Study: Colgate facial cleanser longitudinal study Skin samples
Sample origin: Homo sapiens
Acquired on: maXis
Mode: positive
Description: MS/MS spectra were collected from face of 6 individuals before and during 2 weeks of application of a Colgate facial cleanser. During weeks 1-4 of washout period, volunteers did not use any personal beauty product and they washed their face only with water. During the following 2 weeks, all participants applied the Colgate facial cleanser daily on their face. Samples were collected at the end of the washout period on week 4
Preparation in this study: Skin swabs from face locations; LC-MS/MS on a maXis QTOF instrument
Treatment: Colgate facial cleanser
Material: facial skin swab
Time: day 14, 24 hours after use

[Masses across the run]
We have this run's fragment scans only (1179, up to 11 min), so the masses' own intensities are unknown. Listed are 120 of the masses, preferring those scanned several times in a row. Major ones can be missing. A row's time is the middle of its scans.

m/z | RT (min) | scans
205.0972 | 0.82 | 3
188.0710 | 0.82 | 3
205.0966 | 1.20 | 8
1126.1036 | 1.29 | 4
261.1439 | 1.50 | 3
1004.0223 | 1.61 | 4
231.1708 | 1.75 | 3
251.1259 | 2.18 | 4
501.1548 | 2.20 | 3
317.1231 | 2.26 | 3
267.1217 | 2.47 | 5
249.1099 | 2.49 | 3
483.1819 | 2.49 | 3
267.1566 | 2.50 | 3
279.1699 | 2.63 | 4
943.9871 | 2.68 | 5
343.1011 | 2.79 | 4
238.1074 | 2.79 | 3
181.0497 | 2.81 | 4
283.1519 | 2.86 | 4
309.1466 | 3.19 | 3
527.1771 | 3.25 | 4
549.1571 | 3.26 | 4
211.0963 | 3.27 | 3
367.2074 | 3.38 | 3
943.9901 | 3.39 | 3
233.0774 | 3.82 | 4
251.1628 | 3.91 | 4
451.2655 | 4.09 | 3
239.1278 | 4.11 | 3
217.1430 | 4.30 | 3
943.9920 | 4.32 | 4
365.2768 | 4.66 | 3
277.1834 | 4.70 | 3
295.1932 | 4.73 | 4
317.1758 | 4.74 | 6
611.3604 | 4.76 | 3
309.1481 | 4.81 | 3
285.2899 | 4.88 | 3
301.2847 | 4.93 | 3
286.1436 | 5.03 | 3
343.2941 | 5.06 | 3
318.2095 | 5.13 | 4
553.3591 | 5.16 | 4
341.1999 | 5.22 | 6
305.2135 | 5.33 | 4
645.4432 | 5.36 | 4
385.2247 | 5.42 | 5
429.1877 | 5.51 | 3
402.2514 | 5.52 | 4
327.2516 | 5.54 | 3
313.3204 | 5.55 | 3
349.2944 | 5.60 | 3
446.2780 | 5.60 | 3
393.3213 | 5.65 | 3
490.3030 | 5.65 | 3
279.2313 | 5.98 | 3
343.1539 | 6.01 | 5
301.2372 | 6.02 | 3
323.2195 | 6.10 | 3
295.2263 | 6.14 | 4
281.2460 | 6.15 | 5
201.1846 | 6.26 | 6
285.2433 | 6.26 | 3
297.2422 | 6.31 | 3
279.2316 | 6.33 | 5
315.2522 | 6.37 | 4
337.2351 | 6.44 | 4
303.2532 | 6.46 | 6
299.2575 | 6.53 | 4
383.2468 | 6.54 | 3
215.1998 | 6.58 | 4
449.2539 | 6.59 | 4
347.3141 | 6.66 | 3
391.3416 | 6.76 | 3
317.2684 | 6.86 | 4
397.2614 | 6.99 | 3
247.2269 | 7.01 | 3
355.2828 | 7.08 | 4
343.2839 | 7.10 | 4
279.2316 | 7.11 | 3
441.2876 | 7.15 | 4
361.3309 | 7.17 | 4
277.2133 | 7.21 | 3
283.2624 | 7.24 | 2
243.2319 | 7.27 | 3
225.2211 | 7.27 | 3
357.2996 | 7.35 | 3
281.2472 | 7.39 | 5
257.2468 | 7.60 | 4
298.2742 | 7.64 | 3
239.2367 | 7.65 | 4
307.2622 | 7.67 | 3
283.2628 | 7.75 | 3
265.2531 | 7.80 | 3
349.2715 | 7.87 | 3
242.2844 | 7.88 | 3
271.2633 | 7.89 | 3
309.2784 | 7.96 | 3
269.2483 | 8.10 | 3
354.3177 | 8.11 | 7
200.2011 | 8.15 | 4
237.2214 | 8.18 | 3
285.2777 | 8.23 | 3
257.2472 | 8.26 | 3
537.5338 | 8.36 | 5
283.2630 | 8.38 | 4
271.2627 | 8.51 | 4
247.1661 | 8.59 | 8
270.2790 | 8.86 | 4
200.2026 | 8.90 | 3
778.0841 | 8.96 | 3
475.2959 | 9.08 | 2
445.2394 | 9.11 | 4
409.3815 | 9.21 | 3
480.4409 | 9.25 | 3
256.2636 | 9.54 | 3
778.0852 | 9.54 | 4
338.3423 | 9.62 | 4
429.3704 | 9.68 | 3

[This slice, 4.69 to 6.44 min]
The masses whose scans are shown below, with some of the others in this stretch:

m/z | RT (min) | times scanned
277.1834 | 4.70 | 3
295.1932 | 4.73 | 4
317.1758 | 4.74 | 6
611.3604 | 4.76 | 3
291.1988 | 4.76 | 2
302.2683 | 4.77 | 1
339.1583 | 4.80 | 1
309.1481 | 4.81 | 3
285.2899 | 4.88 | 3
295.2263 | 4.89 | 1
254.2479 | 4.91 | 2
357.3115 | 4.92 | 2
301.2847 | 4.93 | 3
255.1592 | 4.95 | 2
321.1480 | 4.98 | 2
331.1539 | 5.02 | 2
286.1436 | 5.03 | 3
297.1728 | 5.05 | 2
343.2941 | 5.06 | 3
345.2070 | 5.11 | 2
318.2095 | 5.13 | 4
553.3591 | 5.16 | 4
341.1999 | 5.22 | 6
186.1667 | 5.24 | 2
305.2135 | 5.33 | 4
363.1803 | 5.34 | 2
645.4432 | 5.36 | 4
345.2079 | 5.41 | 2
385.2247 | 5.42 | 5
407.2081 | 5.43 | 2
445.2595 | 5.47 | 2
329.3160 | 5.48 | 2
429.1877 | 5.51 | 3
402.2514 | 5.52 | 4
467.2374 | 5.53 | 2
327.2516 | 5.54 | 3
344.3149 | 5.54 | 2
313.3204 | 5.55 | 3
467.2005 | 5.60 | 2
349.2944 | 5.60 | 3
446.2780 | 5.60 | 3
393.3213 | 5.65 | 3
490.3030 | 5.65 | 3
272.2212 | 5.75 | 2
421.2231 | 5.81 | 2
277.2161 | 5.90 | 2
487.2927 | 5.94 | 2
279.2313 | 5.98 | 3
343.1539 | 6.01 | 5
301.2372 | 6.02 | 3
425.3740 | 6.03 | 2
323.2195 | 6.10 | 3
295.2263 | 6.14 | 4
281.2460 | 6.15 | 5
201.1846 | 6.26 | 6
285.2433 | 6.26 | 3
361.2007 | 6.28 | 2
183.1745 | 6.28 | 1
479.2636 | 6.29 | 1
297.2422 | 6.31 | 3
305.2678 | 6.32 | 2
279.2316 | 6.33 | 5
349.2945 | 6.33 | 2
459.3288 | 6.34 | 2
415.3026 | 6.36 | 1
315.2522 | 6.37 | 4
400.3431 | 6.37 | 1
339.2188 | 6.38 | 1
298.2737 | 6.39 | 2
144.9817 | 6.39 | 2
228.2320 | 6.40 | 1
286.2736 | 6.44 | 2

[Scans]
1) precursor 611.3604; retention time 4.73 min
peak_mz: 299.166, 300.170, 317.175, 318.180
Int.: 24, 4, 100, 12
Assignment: Ion formula probably C28H60NaO8S2+.

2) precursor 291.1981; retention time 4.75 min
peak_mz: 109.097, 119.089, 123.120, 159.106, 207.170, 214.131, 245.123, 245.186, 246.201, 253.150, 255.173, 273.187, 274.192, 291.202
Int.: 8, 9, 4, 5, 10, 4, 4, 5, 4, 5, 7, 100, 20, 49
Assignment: C15H31O3S+; most likely C15H30O3S as [M+H]+. No structure assigned. This scan alone may not settle the call.
Peak formulas, by exact mass: m/z 291.202 C15H31O3S+ precursor; m/z 273.187 C15H29O2S+ (loss of H2O); m/z 119.089 C6H15S+

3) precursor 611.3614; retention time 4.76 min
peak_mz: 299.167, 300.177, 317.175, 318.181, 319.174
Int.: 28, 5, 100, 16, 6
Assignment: Ion formula probably C28H60NaO8S2+.

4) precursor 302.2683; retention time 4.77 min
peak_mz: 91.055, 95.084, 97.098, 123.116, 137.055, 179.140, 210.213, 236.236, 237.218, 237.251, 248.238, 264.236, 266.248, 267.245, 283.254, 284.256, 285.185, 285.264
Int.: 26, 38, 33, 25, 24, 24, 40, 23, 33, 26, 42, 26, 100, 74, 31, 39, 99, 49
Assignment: Ion formula C17H36NO3+; adduct and structure open. Some main peaks are unassigned, so the spectrum may be mixed.

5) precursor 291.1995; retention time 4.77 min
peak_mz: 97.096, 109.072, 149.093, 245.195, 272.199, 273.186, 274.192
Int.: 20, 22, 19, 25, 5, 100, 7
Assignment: C15H31O3S+; most likely C15H30O3S as [M+H]+. No structure assigned.
Peak formulas, by exact mass: m/z 273.186 C15H29O2S+ (loss of H2O); m/z 245.195 C14H29OS+ (loss of CH2O2)

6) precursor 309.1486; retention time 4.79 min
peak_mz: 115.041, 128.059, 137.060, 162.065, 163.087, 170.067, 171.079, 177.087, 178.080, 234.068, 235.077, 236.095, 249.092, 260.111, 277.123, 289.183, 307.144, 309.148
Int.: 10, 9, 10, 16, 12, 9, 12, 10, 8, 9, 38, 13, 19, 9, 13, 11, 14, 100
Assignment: C20H21O3+; most likely C20H20O3 as [M+H]+. No structure assigned.

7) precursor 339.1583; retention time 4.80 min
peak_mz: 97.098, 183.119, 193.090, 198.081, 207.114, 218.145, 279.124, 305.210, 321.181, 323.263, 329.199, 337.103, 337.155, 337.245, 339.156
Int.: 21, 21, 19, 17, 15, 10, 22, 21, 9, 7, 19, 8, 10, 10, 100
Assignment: Ion formula probably C19H24NaO4+. Another ion of the same compound would help confirm this.

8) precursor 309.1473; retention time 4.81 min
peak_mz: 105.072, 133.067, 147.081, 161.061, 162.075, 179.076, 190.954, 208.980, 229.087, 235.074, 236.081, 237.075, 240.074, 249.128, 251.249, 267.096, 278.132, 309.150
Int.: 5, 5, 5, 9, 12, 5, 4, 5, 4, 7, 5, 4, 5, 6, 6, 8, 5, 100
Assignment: Ion formula probably C20H21O3+.

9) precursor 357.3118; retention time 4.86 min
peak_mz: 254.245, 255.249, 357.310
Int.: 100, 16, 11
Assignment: [M+H]+ of C20H40N2O3; a weak lead is carboxymethyl-dimethyl-[3-(tridecanoylamino)propyl]azanium, CCCCCCCCCCCCC(=O)NCCC[N+](C)(C)CC(=O)[O-] or something close to it.
Peak formulas, by exact mass: m/z 357.310 C20H41N2O3+ precursor; m/z 254.245 C16H32NO+

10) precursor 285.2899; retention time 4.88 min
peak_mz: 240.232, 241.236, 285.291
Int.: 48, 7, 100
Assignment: [M+H]+ of C17H36N2O; probably N-[3-(Dimethylamino)propyl]dodecanamide, CCCCCCCCCCCC(=O)NCCCN(C)C or a near isomer. Likely class: Fatty Acyls.
Peak formulas, by exact mass: m/z 285.291 C17H37N2O+ precursor; m/z 240.232 C15H30NO+ (loss of C2H7N)

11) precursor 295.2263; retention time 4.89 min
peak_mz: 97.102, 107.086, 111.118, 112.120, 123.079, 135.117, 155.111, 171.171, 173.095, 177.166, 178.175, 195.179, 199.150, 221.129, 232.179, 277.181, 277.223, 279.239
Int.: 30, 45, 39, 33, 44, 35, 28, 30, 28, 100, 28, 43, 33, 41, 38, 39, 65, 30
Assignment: C18H31O3+; most likely C18H30O3 as [M+H]+. No structure assigned. Some main peaks are unassigned, so the spectrum may be mixed.

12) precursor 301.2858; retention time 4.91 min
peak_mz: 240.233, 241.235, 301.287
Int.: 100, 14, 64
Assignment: [M+H]+ of C17H36N2O2; probably lauramidopropyl dimethylamine oxide, CCCCCCCCCCCC(=O)NCCC[N+](C)(C)[O-] or a near isomer. Likely class: Fatty Acyls.
Peak formulas, by exact mass: m/z 301.287 C17H37N2O2+ precursor; m/z 240.233 C15H30NO+ (loss of C2H7NO)

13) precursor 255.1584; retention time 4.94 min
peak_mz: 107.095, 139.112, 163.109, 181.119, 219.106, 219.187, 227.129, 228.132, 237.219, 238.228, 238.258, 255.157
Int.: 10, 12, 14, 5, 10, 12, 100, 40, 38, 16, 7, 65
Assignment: Ion formula probably C12H24NaO4+. This scan alone may not settle the call.

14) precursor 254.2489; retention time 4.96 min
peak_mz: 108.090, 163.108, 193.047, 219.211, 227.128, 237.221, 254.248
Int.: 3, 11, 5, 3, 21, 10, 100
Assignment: Ion formula C16H32NO+; adduct and structure open. This scan alone may not settle the call.

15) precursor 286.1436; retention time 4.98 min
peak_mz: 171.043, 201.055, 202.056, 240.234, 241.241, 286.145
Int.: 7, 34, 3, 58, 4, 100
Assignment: Ion formula C17H20NO3+; adduct and structure open.

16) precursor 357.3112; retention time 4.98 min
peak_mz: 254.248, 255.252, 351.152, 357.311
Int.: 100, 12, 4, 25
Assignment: C20H41N2O3+; most likely C20H40N2O3 as [M+H]+. No structure assigned. This scan alone may not settle the call.
Peak formulas, by exact mass: m/z 357.311 C20H41N2O3+ precursor; m/z 254.248 C16H32NO+

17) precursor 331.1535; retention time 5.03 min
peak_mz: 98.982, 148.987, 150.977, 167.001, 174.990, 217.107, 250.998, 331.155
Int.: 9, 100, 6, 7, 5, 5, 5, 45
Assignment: Ion formula probably C14H28NaO5S+. This scan alone may not settle the call.
Ranked candidates for C14H28O5S [M+Na]+: 2-dodecanoyloxyethanesulfonic acid, CCCCCCCCCCCC(=O)OCCS(=O)(=O)O: 0.29; not listed: 0.71
Peak formulas, by exact mass: m/z 331.155 C14H28NaO5S+ precursor; m/z 217.107 C10H17O5+; m/z 167.001 C4H7O5S+; m/z 148.987 C2H6NaO4S+

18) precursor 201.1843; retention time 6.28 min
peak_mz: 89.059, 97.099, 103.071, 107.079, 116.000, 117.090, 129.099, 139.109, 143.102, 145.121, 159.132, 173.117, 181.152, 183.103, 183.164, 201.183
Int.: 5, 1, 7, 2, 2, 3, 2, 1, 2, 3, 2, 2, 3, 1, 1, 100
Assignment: Neutral losses: C4H8 to 145.121. Low-mass fragments fit 89.059 C4H9O2+. No formula scored well. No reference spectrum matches.

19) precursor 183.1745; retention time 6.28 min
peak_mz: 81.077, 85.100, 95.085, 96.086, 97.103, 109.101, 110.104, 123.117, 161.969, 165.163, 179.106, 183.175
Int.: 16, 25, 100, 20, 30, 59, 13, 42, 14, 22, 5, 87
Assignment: [M+H-H2O]+ of C12H24O2; a weak lead is Dodecanoic acid, CCCCCCCCCCCC(=O)O or something close to it.
Peak formulas, by exact mass: m/z 183.175 C12H23O+ precursor; m/z 165.163 C12H21+ (loss of H2O); m/z 123.117 C9H15+ (loss of C3H8O); m/z 109.101 C8H13+ (loss of C4H10O); m/z 95.085 C7H11+ (loss of C5H12O); m/z 85.100 C6H13+ (loss of C6H10O)

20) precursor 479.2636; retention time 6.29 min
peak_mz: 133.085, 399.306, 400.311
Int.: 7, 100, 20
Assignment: [M+Na]+ of C21H44O8S; probably CCCCCCCCCCCCCOCCOCCOCCOCCOS(=O)(=O)O or a near isomer. Likely class: Organic sulfuric acids and derivatives.
Peak formulas, by exact mass: m/z 399.306 C21H44NaO5+ (loss of SO3); m/z 133.085 C6H13O3+

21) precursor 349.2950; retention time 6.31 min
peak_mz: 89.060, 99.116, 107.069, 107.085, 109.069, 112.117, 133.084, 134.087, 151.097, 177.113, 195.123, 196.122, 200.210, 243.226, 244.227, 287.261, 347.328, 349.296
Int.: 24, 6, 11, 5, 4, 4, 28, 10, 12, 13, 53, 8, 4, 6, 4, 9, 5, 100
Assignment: C19H41O5+; most likely C19H40O5 as [M+H]+. No structure assigned. This scan alone may not settle the call.
Ranked candidates for C19H40O5 [M+H]+: 2-[2-[2-(2-undecoxyethoxy)ethoxy]ethoxy]ethanol, CCCCCCCCCCCOCCOCCOCCOCCO: 0.30; 2-[2-[2-[2-(3-methyldecoxy)ethoxy]ethoxy]ethoxy]ethanol, CCCCCCCC(C)CCOCCOCCOCCOCCO: 0.06; 2-[2-[2-[2-(2-methyldecoxy)ethoxy]ethoxy]ethoxy]ethanol, CCCCCCCCC(C)COCCOCCOCCOCCO: 0.05; 2-[2-[2-[2-(2-ethylnonoxy)ethoxy]ethoxy]ethoxy]ethanol, CCCCCCCC(CC)COCCOCCOCCOCCO: 0.03; not listed: 0.56
Peak formulas, by exact mass: m/z 349.296 C19H41O5+ precursor; m/z 195.123 C8H19O5+; m/z 151.097 C6H15O4+; m/z 107.085 C8H11+; m/z 107.069 C4H11O3+; m/z 99.116 C7H15+

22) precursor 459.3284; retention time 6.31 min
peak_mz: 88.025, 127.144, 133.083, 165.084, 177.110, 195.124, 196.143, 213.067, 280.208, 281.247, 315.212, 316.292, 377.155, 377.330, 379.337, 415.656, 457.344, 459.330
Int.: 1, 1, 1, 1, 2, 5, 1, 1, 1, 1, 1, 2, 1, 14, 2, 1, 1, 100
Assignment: Ion formula probably C23H48NaO7+. Another ion of the same compound would help confirm this.

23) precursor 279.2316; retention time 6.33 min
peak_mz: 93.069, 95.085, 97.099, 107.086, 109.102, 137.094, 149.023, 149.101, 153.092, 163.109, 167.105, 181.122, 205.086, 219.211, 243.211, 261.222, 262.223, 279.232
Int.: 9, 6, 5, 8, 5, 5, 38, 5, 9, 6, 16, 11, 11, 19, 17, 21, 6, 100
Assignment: Ion formula C18H31O2+; adduct and structure open.
Peak formulas, by exact mass: m/z 279.232 C18H31O2+ precursor; m/z 261.222 C18H29O+ (loss of H2O); m/z 243.211 C18H27+ (loss of 2 H2O); m/z 219.211 C16H27+ (loss of C2H4O2); m/z 181.122 C11H17O2+ (loss of C7H14); m/z 167.105 C10H15O2+; m/z 153.092 C9H13O2+; m/z 109.102 C8H13+; m/z 107.086 C8H11+; m/z 95.085 C7H11+; m/z 93.069 C7H9+

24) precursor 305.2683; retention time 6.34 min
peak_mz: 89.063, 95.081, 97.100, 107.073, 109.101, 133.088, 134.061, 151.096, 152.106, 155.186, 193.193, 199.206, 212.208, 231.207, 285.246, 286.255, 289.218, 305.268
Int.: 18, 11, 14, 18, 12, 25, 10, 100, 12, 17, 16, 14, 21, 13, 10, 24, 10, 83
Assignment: C17H37O4+; most likely C17H36O4 as [M+H]+. No structure assigned.

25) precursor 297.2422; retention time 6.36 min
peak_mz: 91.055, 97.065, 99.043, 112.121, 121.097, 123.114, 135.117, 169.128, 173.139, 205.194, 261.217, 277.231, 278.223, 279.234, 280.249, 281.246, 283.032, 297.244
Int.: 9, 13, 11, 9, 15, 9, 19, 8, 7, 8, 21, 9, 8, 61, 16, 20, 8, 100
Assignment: C18H33O3+; most likely C18H32O3 as [M+H]+. No structure assigned.

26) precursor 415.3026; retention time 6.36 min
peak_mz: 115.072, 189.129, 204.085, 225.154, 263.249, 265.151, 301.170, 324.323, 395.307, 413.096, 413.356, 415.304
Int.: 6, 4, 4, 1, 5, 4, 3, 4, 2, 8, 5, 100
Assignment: Ion formula C21H44NaO6+; adduct and structure open. Another ion of the same compound would help confirm this.

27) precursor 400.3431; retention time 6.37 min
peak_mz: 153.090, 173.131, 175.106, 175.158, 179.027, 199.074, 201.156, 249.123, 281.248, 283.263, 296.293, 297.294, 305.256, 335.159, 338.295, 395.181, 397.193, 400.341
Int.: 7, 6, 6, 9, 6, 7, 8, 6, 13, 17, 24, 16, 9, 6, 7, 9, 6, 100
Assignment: Ion formula probably C23H46NO4+.

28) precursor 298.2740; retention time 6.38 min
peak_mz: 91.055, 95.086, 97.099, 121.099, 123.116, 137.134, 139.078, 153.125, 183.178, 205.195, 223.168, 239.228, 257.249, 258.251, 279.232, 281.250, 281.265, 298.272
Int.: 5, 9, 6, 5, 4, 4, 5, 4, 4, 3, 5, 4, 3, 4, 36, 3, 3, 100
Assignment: Ion formula C18H36NO2+; adduct and structure open.

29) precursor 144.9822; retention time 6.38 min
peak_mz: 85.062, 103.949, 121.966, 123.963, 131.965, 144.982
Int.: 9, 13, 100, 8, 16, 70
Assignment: Likely inorganic or metal-containing ion.

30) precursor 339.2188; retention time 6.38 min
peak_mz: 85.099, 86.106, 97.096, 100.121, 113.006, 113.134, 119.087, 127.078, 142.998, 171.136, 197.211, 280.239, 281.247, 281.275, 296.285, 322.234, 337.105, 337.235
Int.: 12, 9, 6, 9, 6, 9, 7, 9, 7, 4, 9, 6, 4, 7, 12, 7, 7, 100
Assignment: Ion formula probably C16H35O5S+. This scan alone may not settle the call. Some main peaks are unassigned, so the spectrum may be mixed.

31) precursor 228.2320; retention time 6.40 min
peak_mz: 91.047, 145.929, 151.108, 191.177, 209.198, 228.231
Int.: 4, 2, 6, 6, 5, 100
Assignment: Ion formula probably C14H30NO+.

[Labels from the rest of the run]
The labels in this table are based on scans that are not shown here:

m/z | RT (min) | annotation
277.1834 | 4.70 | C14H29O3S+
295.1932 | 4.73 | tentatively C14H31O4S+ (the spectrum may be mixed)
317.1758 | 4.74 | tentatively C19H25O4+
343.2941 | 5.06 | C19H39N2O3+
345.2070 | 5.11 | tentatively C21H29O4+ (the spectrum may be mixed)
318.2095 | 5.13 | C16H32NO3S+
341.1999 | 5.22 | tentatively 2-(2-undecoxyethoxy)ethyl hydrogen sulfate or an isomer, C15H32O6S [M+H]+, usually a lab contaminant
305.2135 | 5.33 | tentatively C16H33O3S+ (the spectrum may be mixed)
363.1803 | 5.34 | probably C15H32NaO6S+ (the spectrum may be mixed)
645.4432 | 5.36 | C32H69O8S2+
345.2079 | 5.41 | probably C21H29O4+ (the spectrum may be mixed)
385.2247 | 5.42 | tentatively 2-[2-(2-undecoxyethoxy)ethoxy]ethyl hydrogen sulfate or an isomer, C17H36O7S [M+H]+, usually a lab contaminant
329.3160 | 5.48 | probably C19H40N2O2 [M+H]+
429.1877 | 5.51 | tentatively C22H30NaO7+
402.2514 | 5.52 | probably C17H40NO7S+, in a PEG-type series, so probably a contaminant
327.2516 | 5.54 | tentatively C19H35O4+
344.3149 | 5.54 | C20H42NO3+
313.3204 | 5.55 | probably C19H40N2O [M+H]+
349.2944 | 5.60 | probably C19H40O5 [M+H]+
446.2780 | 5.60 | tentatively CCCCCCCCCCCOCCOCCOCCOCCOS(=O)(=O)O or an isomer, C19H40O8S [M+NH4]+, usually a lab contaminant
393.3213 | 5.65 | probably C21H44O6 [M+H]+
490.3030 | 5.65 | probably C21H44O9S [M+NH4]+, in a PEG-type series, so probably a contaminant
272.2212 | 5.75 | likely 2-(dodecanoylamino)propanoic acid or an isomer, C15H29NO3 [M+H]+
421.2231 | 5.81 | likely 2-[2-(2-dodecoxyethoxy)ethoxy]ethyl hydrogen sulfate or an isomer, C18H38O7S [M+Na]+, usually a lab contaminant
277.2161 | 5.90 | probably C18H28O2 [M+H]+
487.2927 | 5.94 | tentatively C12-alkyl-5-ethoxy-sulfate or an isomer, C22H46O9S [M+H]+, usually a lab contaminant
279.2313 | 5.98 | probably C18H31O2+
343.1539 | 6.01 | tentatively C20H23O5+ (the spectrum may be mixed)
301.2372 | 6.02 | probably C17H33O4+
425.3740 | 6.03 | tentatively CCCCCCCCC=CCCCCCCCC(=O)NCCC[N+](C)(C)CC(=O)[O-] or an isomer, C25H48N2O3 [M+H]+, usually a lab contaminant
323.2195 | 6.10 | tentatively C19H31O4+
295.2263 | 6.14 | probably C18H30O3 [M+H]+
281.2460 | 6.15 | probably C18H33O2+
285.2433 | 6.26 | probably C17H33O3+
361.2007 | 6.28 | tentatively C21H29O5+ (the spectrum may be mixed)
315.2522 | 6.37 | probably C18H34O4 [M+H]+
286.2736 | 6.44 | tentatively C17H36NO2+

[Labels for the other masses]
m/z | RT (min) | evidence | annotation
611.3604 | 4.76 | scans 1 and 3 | tentatively C28H60NaO8S2+
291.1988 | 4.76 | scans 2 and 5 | probably C15H30O3S [M+H]+
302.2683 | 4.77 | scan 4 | probably C17H36NO3+ (the spectrum may be mixed)
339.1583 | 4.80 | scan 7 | tentatively C19H24NaO4+
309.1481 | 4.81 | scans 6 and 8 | probably C20H20O3 [M+H]+
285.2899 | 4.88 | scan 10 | likely N-[3-(Dimethylamino)propyl]dodecanamide or an isomer, C17H36N2O [M+H]+, usually a lab contaminant
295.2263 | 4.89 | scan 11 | probably C18H30O3 [M+H]+ (the spectrum may be mixed)
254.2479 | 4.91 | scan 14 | probably C16H32NO+
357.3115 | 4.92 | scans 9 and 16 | tentatively carboxymethyl-dimethyl-[3-(tridecanoylamino)propyl]azanium or an isomer, C20H40N2O3 [M+H]+, usually a lab contaminant
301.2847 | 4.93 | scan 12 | likely lauramidopropyl dimethylamine oxide or an isomer, C17H36N2O2 [M+H]+, usually a lab contaminant
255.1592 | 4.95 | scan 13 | tentatively C12H24NaO4+
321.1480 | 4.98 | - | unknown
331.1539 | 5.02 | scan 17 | tentatively C14H28NaO5S+
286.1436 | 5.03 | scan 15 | probably C17H20NO3+
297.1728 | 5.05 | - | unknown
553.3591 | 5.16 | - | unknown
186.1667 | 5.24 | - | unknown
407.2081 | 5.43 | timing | probably [M+Na]+ of the molecule that gives 385.2247 (C17H36O7S), usually a lab contaminant
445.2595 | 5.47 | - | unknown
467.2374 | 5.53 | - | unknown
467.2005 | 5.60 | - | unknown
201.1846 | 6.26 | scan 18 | unknown
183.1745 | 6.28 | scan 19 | tentatively Dodecanoic acid or an isomer, C12H24O2 [M+H-H2O]+
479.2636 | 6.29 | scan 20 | likely CCCCCCCCCCCCCOCCOCCOCCOCCOS(=O)(=O)O or an isomer, C21H44O8S [M+Na]+, usually a lab contaminant
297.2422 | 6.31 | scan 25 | probably C18H32O3 [M+H]+
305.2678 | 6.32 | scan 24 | probably C17H36O4 [M+H]+
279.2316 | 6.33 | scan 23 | C18H31O2+
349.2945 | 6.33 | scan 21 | probably C19H40O5 [M+H]+
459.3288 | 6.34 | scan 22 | tentatively C23H48NaO7+
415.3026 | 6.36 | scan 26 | probably C21H44NaO6+
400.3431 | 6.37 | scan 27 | tentatively C23H46NO4+
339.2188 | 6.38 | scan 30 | tentatively C16H35O5S+ (the spectrum may be mixed)
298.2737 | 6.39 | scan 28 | probably C18H36NO2+
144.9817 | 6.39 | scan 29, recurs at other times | probably an inorganic or metal-containing ion (perhaps background, or a peak's tail)
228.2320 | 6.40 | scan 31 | tentatively C14H30NO+

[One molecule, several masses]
- At 5.42 min, 2 masses probably come from one molecule, tentatively 2-[2-(2-undecoxyethoxy)ethoxy]ethyl hydrogen sulfate or an isomer (C17H36O7S), usually a lab contaminant: 385.2247 [M+H]+ and 407.2081 [M+Na]+.